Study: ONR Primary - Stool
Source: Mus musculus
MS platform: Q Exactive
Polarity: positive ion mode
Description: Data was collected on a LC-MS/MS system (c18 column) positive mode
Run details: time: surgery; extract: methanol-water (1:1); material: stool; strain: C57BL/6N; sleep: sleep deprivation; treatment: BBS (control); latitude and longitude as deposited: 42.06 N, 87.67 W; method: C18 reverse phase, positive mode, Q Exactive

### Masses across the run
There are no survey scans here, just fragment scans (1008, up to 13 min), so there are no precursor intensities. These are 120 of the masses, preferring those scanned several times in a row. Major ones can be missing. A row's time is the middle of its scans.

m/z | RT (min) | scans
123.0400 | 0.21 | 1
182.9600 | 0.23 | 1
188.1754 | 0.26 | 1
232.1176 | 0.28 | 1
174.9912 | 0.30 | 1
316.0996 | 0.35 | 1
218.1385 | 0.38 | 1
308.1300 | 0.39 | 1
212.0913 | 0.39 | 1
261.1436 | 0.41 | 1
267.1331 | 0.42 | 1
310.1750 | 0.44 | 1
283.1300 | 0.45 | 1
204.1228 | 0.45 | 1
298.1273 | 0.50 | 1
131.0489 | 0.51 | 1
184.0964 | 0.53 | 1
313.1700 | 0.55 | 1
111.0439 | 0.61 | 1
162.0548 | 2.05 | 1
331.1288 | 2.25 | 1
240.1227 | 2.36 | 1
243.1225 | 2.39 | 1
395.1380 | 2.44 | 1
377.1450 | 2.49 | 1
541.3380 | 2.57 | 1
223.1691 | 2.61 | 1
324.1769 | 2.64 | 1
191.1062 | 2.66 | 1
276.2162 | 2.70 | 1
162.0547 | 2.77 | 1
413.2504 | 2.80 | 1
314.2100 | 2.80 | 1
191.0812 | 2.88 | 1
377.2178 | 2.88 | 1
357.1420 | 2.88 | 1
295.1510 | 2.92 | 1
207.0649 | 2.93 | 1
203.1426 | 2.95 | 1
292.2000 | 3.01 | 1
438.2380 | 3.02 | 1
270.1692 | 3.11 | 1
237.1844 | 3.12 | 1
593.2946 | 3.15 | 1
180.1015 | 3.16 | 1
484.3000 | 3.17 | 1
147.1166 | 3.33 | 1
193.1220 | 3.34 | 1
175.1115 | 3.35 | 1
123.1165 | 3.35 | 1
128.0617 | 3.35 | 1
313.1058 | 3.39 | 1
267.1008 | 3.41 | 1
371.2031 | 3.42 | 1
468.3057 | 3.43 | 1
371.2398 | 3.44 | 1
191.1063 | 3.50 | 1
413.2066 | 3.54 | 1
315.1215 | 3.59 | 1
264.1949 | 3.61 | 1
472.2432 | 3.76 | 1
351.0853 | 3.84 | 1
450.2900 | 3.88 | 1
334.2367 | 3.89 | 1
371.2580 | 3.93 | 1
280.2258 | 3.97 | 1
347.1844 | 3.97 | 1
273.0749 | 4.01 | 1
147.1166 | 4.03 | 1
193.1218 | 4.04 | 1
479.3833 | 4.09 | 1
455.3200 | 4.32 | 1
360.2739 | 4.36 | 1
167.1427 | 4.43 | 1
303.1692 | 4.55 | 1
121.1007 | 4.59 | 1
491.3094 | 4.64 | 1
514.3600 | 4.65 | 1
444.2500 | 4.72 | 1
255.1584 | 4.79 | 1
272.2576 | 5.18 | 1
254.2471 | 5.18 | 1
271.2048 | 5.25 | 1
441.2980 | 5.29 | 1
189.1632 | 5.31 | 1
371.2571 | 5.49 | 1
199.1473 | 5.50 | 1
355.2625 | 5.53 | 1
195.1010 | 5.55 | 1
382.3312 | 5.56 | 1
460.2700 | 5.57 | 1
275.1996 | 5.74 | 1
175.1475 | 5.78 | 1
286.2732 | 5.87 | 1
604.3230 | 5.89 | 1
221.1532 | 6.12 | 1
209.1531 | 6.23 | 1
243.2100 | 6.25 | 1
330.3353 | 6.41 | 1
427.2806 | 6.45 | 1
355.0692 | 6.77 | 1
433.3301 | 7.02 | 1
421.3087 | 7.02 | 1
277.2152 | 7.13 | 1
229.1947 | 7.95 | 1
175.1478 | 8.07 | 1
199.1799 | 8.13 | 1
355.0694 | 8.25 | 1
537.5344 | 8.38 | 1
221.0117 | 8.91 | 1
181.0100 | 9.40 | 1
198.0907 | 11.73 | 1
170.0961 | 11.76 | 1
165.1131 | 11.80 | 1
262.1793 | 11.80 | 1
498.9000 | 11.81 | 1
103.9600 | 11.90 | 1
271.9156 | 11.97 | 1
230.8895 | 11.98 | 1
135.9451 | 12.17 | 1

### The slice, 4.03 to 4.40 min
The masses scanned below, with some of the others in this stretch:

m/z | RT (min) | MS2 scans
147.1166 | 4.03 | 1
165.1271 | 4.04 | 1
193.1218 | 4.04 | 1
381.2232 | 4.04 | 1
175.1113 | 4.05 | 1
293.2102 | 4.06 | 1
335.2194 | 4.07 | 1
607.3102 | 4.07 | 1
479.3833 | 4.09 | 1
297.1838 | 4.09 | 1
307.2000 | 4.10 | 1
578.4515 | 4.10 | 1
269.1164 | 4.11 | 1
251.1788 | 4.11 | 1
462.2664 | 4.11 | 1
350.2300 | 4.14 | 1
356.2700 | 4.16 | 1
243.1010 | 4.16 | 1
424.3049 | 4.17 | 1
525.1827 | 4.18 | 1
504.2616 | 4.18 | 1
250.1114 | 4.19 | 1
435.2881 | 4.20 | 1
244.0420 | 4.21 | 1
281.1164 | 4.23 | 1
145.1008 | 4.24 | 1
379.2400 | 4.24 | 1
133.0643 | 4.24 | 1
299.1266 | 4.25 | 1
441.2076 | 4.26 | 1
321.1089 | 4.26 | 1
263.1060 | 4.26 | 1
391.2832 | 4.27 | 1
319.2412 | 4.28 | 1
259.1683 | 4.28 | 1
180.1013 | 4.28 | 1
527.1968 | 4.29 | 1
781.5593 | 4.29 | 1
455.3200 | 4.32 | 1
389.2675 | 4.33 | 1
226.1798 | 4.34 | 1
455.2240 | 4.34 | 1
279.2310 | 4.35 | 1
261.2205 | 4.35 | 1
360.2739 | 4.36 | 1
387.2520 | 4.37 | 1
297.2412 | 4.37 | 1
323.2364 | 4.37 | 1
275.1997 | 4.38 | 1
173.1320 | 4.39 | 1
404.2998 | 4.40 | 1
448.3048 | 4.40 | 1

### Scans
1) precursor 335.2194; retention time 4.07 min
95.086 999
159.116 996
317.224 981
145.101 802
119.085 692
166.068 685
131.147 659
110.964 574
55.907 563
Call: Ion formula probably C20H31O4+. This ion alone may not settle the call.
Peaks: 95.086 = C7H11+; 119.085 = C9H11+; 145.101 = C11H13+; 159.116 = C12H15+

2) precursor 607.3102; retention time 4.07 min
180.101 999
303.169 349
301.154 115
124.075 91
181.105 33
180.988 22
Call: Ion formula probably C33H43N4O7+. Class: Tetrapyrroles and derivatives.
Peaks: 124.075 = C7H10NO+; 180.101 = C10H14NO2+; 301.154 = C17H21N2O3+; 303.169 = C17H23N2O3+

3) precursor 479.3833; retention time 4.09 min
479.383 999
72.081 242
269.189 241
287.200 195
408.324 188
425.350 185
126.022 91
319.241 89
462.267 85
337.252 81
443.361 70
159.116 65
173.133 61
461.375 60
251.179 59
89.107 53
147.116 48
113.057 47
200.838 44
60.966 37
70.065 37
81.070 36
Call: Ion C28H51N2O4+, likely [M+H]+ of C28H50N2O4; structure open. Class: Steroids and steroid derivatives.
Peaks: 70.065 = C4H8N+; 72.081 = C4H10N+; 81.070 = C6H9+; 89.107 = C4H13N2+; 147.116 = C11H15+; 159.116 = C12H15+; 251.179 = C19H23+; 408.324 = C28H42NO+; 425.350 = C28H45N2O+; 443.361 = C28H47N2O2+; 461.375 = C28H49N2O3+; 479.383 = C28H51N2O4+ (precursor)
Chance of each structure for C28H50N2O4 [M+H]+: 0.18 Putrescine-CA, CC(CCC(=O)NCCCCN)C1CCC2C3C(O)CC4CC(O)CCC4(C)C3CC(O)C12C; 0.13 CC(CCC(=O)NCCCCN)C1CCC2C3C(O)C(O)C4CC(O)CCC4(C)C3CCC12C (in silico); 0.69 something else

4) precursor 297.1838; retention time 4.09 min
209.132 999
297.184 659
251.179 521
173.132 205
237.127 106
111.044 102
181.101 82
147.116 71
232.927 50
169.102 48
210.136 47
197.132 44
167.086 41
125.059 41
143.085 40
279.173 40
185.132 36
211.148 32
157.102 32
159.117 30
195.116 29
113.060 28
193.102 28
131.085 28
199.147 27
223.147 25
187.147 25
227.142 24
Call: Composition C20H25O2+; not identified further.
Peaks: 111.044 = C6H7O2+; 125.059 = C7H9O2+; 143.085 = C11H11+; 147.116 = C11H15+; 167.086 = C13H11+; 173.132 = C13H17+; 181.101 = C14H13+; 197.132 = C15H17+; 209.132 = C16H17+; 237.127 = C17H17O+; 251.179 = C19H23+; 297.184 = C20H25O2+ (precursor)

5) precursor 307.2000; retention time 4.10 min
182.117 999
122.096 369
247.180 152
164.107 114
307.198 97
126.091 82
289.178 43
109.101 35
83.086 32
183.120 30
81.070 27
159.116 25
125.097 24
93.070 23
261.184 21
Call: Losses from the precursor: C2H4O2 to 247.180. Small ions: 164.107 C10H14NO+, 126.091 C7H12NO+, 122.096 C8H12N+. Ranked ion formulas (unconfirmed): C17H27N2O3+, score 0.29.

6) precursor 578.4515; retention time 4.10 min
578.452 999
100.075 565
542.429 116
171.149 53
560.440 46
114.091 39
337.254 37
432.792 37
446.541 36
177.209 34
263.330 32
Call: Ion C33H60N3O5+, likely [M+H]+ of C33H59N3O5; structure open. Class: Steroids and steroid derivatives.
Peaks: 100.075 = C5H10NO+; 114.091 = C6H12NO+; 171.149 = C9H19N2O+; 542.429 = C33H56N3O3+; 560.440 = C33H58N3O4+; 578.452 = C33H60N3O5+ (precursor)
Chance of each structure for C33H59N3O5 [M+H]+: 0.25 CC(=O)NCCCCNCCCNC(=O)CCC(C)C1CCC2C3C(O)C(O)C4CC(O)CCC4(C)C3CCC12C; 0.17 N-acetyl-spermidine-CA, CC(=O)NCCCCNCCCNC(=O)CCC(C)C1CCC2C3C(O)CC4CC(O)CCC4(C)C3CC(O)C12C; 0.10 CC(=O)NCCCNCCCCNC(=O)CCC(C)C1CCC2C3C(O)CC4CC(O)CCC4(C)C3CC(O)C12C (in silico); 0.48 something else

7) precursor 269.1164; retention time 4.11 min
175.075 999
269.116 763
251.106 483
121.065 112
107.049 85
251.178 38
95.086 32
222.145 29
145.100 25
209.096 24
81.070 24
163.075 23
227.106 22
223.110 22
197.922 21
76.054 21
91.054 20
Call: Composition C17H17O3+; not identified further.
Peaks: 107.049 = C7H7O+; 121.065 = C8H9O+; 175.075 = C11H11O2+; 251.106 = C17H15O2+; 269.116 = C17H17O3+ (precursor)

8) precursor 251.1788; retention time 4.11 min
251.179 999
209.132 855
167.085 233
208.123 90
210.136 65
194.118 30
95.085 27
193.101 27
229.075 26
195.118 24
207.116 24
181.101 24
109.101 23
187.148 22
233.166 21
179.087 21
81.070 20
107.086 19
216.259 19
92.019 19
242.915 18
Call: Composition C19H23+; not identified further.
Peaks: 167.085 = C13H11+; 208.123 = C16H16+•; 209.132 = C16H17+; 251.179 = C19H23+ (precursor)

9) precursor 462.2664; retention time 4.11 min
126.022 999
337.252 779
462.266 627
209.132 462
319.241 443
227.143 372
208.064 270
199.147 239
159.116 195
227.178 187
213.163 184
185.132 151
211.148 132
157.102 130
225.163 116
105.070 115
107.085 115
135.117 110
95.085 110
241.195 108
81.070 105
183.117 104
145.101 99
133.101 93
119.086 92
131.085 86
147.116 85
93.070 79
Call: Ion formula probably C26H40NO4S+.
Peaks: 81.070 = C6H9+; 93.070 = C7H9+; 95.085 = C7H11+; 105.070 = C8H9+; 107.085 = C8H11+; 119.086 = C9H11+; 126.022 = C2H8NO3S+; 131.085 = C10H11+; 133.101 = C10H13+; 135.117 = C10H15+; 145.101 = C11H13+; 147.116 = C11H15+; 157.102 = C12H13+; 159.116 = C12H15+; 183.117 = C14H15+; 185.132 = C14H17+; 199.147 = C15H19+; 208.064 = C7H14NO4S+; 209.132 = C16H17+; 211.148 = C16H19+; 213.163 = C16H21+; 225.163 = C17H21+; 227.143 = C16H19O+; 227.178 = C17H23+; 241.195 = C18H25+; 319.241 = C24H31+; 337.252 = C24H33O+; 462.266 = C26H40NO4S+ (precursor)

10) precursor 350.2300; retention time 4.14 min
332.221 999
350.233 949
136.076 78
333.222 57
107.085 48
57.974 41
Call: Ion formula probably C20H32NO4+. A better scan would help confirm this.
Peaks: 107.085 = C8H11+; 136.076 = C8H10NO+; 332.221 = C20H30NO3+; 350.233 = C20H32NO4+ (precursor)
Chance of each structure for C20H31NO4 [M+H]+: 0.10 20-nitroicosa-5,8,11,14-tetraenoic acid, O=C(O)CCCC=CCC=CCC=CCC=CCCCCC[N+](=O)[O-]; 0.05 11-hydroxy-12-nitroicosa-5,8,14,17-tetraenal, CCC=CCC=CCC(C(O)CC=CCC=CCCCC=O)[N+](=O)[O-]; 0.85 something else

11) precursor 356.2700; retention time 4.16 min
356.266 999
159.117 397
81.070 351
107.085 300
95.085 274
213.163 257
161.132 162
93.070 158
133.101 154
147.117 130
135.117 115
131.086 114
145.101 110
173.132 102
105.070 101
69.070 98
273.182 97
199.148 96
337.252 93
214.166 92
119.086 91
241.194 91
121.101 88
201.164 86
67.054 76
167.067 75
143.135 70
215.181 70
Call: Small ions: 173.132 C13H17+, 161.132 C12H17+, 159.117 C12H15+, 147.117 C11H15+, 145.101 C11H13+, 135.117 C10H15+, 133.101 C10H13+, 131.086 C10H11+, 121.101 C9H13+, 119.086 C9H11+, 107.085 C8H11+, 105.070 C8H9+, 95.085 C7H11+, 93.070 C7H9+, 81.070 C6H9+, 69.070 C5H9+, 67.054 C5H7+.

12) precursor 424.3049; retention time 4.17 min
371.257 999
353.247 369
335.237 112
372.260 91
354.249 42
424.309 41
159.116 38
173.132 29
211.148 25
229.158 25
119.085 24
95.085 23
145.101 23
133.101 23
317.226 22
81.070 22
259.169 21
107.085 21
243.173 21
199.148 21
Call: Likely 3-Dehydrocholic acid, CC(CCC(=O)O)C1CCC2C3C(O)CC4CC(=O)CCC4(C)C3CC(O)C12C or a close isomer (C24H38O5, [M+NH4]+). Class: Steroids and steroid derivatives.
Peaks: 335.237 = C24H31O+; 353.247 = C24H33O2+; 371.257 = C24H35O3+; 424.309 = C24H42NO5+ (precursor)
Chance of each structure for C24H38O5 [M+NH4]+: 0.39 3-Dehydrocholic acid, CC(CCC(=O)O)C1CCC2C3C(O)CC4CC(=O)CCC4(C)C3CC(O)C12C; 0.61 something else

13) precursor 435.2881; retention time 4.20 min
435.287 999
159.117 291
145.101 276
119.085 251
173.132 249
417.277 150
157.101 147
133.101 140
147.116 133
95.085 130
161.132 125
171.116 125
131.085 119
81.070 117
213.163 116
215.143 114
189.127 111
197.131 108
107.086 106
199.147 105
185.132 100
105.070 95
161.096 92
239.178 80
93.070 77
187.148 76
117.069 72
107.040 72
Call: Composition C29H39O3+; not identified further.
Peaks: 81.070 = C6H9+; 93.070 = C7H9+; 95.085 = C7H11+; 105.070 = C8H9+; 107.086 = C8H11+; 117.069 = C9H9+; 119.085 = C9H11+; 131.085 = C10H11+; 133.101 = C10H13+; 145.101 = C11H13+; 147.116 = C11H15+; 157.101 = C12H13+; 159.117 = C12H15+; 161.096 = C11H13O+; 161.132 = C12H17+; 171.116 = C13H15+; 173.132 = C13H17+; 185.132 = C14H17+; 187.148 = C14H19+; 189.127 = C13H17O+; 197.131 = C15H17+; 199.147 = C15H19+; 213.163 = C16H21+; 215.143 = C15H19O+; 239.178 = C18H23+; 417.277 = C29H37O2+; 435.287 = C29H39O3+ (precursor)

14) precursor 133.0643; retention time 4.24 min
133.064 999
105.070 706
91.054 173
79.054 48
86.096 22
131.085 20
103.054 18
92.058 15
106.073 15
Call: Composition C9H9O+; not identified further.
Peaks: 79.054 = C6H7+; 91.054 = C7H7+; 105.070 = C8H9+; 133.064 = C9H9O+ (precursor)

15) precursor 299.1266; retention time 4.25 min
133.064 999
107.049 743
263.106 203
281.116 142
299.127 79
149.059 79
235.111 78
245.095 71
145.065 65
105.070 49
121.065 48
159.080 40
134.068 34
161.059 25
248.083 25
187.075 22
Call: [M+H]+, C18H18O4, O=C1OCC(Cc2cccc(O)c2)C1Cc1cccc(O)c1, Enterolactone [level 2]. Belongs to Lignans, neolignans and related compounds / Furanoid lignans.
Peaks: 105.070 = C8H9+; 107.049 = C7H7O+ from *Cc1cccc(O)c1; 121.065 = C8H9O+; 133.064 = C9H9O+; 145.065 = C10H9O+; 149.059 = C9H9O2+; 159.080 = C11H11O+; 161.059 = C10H9O2+; 187.075 = C12H11O2+; 235.111 = C17H15O+; 245.095 = C18H13O+; 263.106 = C18H15O2+; 281.116 = C18H17O3+; 299.127 = C18H19O4+ (precursor)

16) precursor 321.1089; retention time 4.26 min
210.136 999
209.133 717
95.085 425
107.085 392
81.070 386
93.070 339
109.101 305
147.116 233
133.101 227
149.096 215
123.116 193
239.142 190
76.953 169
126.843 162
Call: Comes out with scan 15, and the two masses fit one molecule, C18H18O4, as [M+H]+ there and [M+Na]+ here. So this ion is probably C18H18NaO4+.
Peaks: 81.070 = C6H9+; 93.070 = C7H9+; 95.085 = C7H11+; 107.085 = C8H11+; 109.101 = C8H13+; 133.101 = C10H13+; 147.116 = C11H15+; 149.096 = C10H13O+; 209.133 = C16H17+

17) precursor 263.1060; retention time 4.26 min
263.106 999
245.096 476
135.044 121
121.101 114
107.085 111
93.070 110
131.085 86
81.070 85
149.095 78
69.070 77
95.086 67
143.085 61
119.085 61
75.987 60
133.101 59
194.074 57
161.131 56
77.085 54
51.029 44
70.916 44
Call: Ion formula probably C18H15O2+.
Peaks: 81.070 = C6H9+; 93.070 = C7H9+; 131.085 = C10H11+; 135.044 = C8H7O2+; 143.085 = C11H11+; 245.096 = C18H13O+; 263.106 = C18H15O2+ (precursor)

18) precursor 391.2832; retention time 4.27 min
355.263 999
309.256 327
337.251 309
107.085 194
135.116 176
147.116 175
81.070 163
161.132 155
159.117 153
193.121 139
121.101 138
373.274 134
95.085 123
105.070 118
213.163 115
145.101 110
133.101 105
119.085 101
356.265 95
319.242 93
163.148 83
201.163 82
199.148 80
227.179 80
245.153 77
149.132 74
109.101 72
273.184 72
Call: Neutral formula C24H38O4 ([M+H]+); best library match 12-Ketolithocholic acid, SMILES C1(O)CCC2(C)C(CCC3C2CC(=O)C2(C)C(C(C)CCC(=O)O)CCC32)C1. Class: Lipids and lipid-like molecules / Steroids and steroid derivatives.
Peaks: 81.070 = C6H9+; 95.085 = C7H11+; 105.070 = C8H9+; 107.085 = C8H11+; 109.101 = C8H13+; 119.085 = C9H11+; 121.101 = C9H13+; 133.101 = C10H13+; 135.116 = C10H15+; 145.101 = C11H13+; 147.116 = C11H15+; 149.132 = C11H17+; 159.117 = C12H15+; 161.132 = C12H17+; 163.148 = C12H19+; 199.148 = C15H19+; 201.163 = C15H21+; 213.163 = C16H21+; 227.179 = C17H23+; 245.153 = C16H21O2+; 273.184 = C18H25O2+; 309.256 = C23H33+; 319.242 = C24H31+; 337.251 = C24H33O+; 355.263 = C24H35O2+; 373.274 = C24H37O3+

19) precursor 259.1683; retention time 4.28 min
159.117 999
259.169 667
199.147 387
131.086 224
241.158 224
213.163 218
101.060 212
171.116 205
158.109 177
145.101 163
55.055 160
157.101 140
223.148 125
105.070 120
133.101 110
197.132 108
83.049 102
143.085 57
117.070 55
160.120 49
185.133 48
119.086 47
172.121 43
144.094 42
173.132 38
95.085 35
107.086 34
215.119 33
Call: Composition C17H23O2+; not identified further.
Peaks: 55.055 = C4H7+; 83.049 = C5H7O+; 101.060 = C5H9O2+; 105.070 = C8H9+; 117.070 = C9H9+; 119.086 = C9H11+; 131.086 = C10H11+; 133.101 = C10H13+; 143.085 = C11H11+; 145.101 = C11H13+; 157.101 = C12H13+; 158.109 = C12H14+•; 159.117 = C12H15+; 171.116 = C13H15+; 185.133 = C14H17+; 197.132 = C15H17+; 199.147 = C15H19+; 213.163 = C16H21+; 223.148 = C17H19+; 241.158 = C17H21O+; 259.169 = C17H23O2+ (precursor)

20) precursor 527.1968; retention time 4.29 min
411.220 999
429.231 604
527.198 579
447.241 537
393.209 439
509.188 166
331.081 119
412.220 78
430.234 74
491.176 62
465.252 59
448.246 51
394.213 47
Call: Losses from the precursor: H2O to 509.188, SO3 to 447.241. Ranked ion formulas (unconfirmed): C25H36ClN2O6S+, score 0.11.

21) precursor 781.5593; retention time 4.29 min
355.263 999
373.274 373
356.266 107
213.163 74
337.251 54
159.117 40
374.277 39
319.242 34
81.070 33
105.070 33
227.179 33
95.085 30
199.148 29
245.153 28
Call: Elutes with scan 18, and together they fit one molecule, C24H38O4, as [M+H]+ there and [2M+H]+ here. So this ion is probably C48H77O8+.
Peaks: 159.117 = C12H15+; 213.163 = C16H21+; 337.251 = C24H33O+; 355.263 = C24H35O2+; 373.274 = C24H37O3+

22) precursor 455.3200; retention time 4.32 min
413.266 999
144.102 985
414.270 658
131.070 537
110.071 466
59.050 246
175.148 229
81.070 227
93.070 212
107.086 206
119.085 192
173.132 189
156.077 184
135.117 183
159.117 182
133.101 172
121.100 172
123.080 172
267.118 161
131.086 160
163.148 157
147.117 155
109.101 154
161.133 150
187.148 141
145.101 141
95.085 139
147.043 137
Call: Ion formula probably C22H47O9+. This spectrum alone may not be enough to confirm it.
Peaks: 59.050 = C3H7O+; 81.070 = C6H9+; 93.070 = C7H9+; 95.085 = C7H11+; 107.086 = C8H11+; 109.101 = C8H13+; 119.085 = C9H11+; 121.100 = C9H13+; 123.080 = C8H11O+; 131.070 = C6H11O3+; 131.086 = C10H11+; 133.101 = C10H13+; 135.117 = C10H15+; 145.101 = C11H13+; 147.117 = C11H15+; 159.117 = C12H15+; 161.133 = C12H17+; 163.148 = C12H19+; 173.132 = C13H17+; 175.148 = C13H19+; 187.148 = C14H19+

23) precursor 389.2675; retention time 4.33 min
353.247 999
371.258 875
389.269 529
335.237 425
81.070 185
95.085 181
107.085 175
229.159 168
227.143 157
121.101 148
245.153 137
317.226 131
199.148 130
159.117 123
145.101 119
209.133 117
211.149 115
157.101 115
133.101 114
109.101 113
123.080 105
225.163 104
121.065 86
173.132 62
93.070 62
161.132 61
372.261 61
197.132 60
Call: Ion C24H37O4+, likely [M+H-2H2O]+ of C24H40O6; structure open. Class: Steroids and steroid derivatives.
Peaks: 81.070 = C6H9+; 93.070 = C7H9+; 95.085 = C7H11+; 107.085 = C8H11+; 109.101 = C8H13+; 121.065 = C8H9O+; 121.101 = C9H13+; 123.080 = C8H11O+; 133.101 = C10H13+; 145.101 = C11H13+; 157.101 = C12H13+; 159.117 = C12H15+; 161.132 = C12H17+; 173.132 = C13H17+; 197.132 = C15H17+; 199.148 = C15H19+; 209.133 = C16H17+; 211.149 = C16H19+; 225.163 = C17H21+; 227.143 = C16H19O+; 229.159 = C16H21O+; 245.153 = C16H21O2+; 317.226 = C24H29+; 335.237 = C24H31O+; 353.247 = C24H33O2+; 371.258 = C24H35O3+; 389.269 = C24H37O4+ (precursor)
Chance of each structure: 0.11 3beta,7alpha,12alpha-Trihydroxychol-5-en-24-oic Acid, CC(CCC(=O)O)C1CCC2C3C(O)C=C4CC(O)CCC4(C)C3CC(O)C12C as [M+H-H2O]+; 0.05 CC(CCC(=O)O)C1CCC2C3C(O)C(O)C4CC(O)CCC4(C)C3CC(O)C12C as [M+H-2H2O]+; 0.04 CC(CCC(=O)O)C1CCC2C3C(=O)C(O)C4CC(O)CCC4(C)C3CCC12C as [M+H-H2O]+; 0.80 something else

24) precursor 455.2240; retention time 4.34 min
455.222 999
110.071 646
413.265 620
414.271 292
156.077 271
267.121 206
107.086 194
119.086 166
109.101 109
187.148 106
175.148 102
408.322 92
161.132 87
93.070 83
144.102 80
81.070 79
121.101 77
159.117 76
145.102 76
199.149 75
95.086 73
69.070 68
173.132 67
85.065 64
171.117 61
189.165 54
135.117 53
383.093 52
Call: Small ions: 173.132 C13H17+, 171.117 C13H15+, 161.132 C12H17+, 159.117 C12H15+, 145.102 C11H13+, 144.102 C7H14NO2+, 135.117 C10H15+, 121.101 C9H13+, 119.086 C9H11+, 110.071 C5H8N3+, 109.101 C8H13+, 107.086 C8H11+, 95.086 C7H11+, 93.070 C7H9+, 85.065 C5H9O+, 81.070 C6H9+, 69.070 C5H9+.

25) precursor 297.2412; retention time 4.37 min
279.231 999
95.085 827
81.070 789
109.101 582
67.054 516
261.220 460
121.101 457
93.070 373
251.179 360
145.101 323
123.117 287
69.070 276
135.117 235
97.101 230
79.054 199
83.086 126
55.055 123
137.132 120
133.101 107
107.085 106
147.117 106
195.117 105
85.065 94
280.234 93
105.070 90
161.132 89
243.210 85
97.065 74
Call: A weak lead: FA 18:1;O2, C18H34O4, [M+H-H2O]+.
Peaks: 55.055 = C4H7+; 67.054 = C5H7+; 69.070 = C5H9+; 79.054 = C6H7+; 81.070 = C6H9+; 83.086 = C6H11+; 85.065 = C5H9O+; 93.070 = C7H9+; 95.085 = C7H11+; 97.065 = C6H9O+; 97.101 = C7H13+; 105.070 = C8H9+; 107.085 = C8H11+; 109.101 = C8H13+; 121.101 = C9H13+; 123.117 = C9H15+; 133.101 = C10H13+; 135.117 = C10H15+; 137.132 = C10H17+; 145.101 = C11H13+; 147.117 = C11H15+; 161.132 = C12H17+; 243.210 = C18H27+; 261.220 = C18H29O+; 279.231 = C18H31O2+

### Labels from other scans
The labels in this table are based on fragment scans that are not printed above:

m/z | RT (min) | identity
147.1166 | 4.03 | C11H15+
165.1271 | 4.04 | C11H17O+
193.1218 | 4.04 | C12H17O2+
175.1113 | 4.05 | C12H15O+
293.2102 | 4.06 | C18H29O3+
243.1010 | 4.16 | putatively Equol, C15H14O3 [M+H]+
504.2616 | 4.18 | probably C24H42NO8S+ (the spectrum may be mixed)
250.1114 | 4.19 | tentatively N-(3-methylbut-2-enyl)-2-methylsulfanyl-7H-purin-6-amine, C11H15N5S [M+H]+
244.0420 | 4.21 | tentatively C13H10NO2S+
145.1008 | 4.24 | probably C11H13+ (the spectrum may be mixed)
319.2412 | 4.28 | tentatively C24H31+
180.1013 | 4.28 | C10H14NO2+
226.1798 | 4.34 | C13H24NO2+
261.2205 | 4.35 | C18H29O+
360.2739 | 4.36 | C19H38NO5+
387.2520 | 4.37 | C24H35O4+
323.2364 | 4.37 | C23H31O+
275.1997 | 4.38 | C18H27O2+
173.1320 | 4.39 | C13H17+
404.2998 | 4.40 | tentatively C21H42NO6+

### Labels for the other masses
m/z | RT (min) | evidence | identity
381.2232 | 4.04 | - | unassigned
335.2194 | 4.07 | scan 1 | tentatively C20H31O4+
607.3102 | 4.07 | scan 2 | tentatively C33H43N4O7+
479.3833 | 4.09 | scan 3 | probably C28H50N2O4 [M+H]+
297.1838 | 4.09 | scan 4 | C20H25O2+
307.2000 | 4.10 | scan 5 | unassigned
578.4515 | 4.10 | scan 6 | probably C33H59N3O5 [M+H]+
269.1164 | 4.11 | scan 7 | C17H17O3+
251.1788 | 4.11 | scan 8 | C19H23+
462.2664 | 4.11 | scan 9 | tentatively C26H40NO4S+
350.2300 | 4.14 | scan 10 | tentatively C20H32NO4+
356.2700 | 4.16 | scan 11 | unassigned
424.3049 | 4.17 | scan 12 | likely 3-Dehydrocholic acid or an isomer, C24H38O5 [M+NH4]+
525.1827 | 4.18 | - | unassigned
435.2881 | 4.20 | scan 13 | C29H39O3+
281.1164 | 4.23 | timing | probably [M+H-H2O]+ of the molecule that gives 299.1266 (putatively Enterolactone)
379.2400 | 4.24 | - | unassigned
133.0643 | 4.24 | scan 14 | C9H9O+
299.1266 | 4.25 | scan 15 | putatively Enterolactone, C18H18O4 [M+H]+
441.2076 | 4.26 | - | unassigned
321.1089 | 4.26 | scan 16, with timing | probably [M+Na]+ of the molecule that gives 299.1266 (putatively Enterolactone)
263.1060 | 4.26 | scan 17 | tentatively C18H15O2+
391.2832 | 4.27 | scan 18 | putatively 12-Ketolithocholic acid, C24H38O4 [M+H]+
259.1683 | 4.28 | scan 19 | C17H23O2+
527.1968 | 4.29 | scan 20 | unassigned
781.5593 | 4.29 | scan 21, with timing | probably [2M+H]+ of the molecule that gives 391.2832 (putatively 12-Ketolithocholic acid)
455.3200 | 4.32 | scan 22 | tentatively C22H47O9+
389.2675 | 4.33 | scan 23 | probably C24H40O6 [M+H-2H2O]+
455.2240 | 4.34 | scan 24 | unassigned
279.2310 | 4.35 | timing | probably [M+H-2H2O]+ of the molecule that gives 297.2412 (tentatively FA 18:1;O2)
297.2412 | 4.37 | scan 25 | tentatively FA 18:1;O2, C18H34O4 [M+H-H2O]+
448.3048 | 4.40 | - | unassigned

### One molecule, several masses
- At 4.25 min, 3 masses probably come from one molecule, putatively Enterolactone (C18H18O4): 299.1266 [M+H]+, 321.1089 [M+Na]+ and 281.1164 [M+H-H2O]+.
- At 4.27 min, 2 masses probably come from one molecule, putatively 12-Ketolithocholic acid (C24H38O4): 391.2832 [M+H]+ and 781.5593 [2M+H]+.
- At 4.37 min, 2 masses probably come from one molecule, tentatively FA 18:1;O2 (C18H34O4): 297.2412 [M+H-H2O]+ and 279.2310 [M+H-2H2O]+.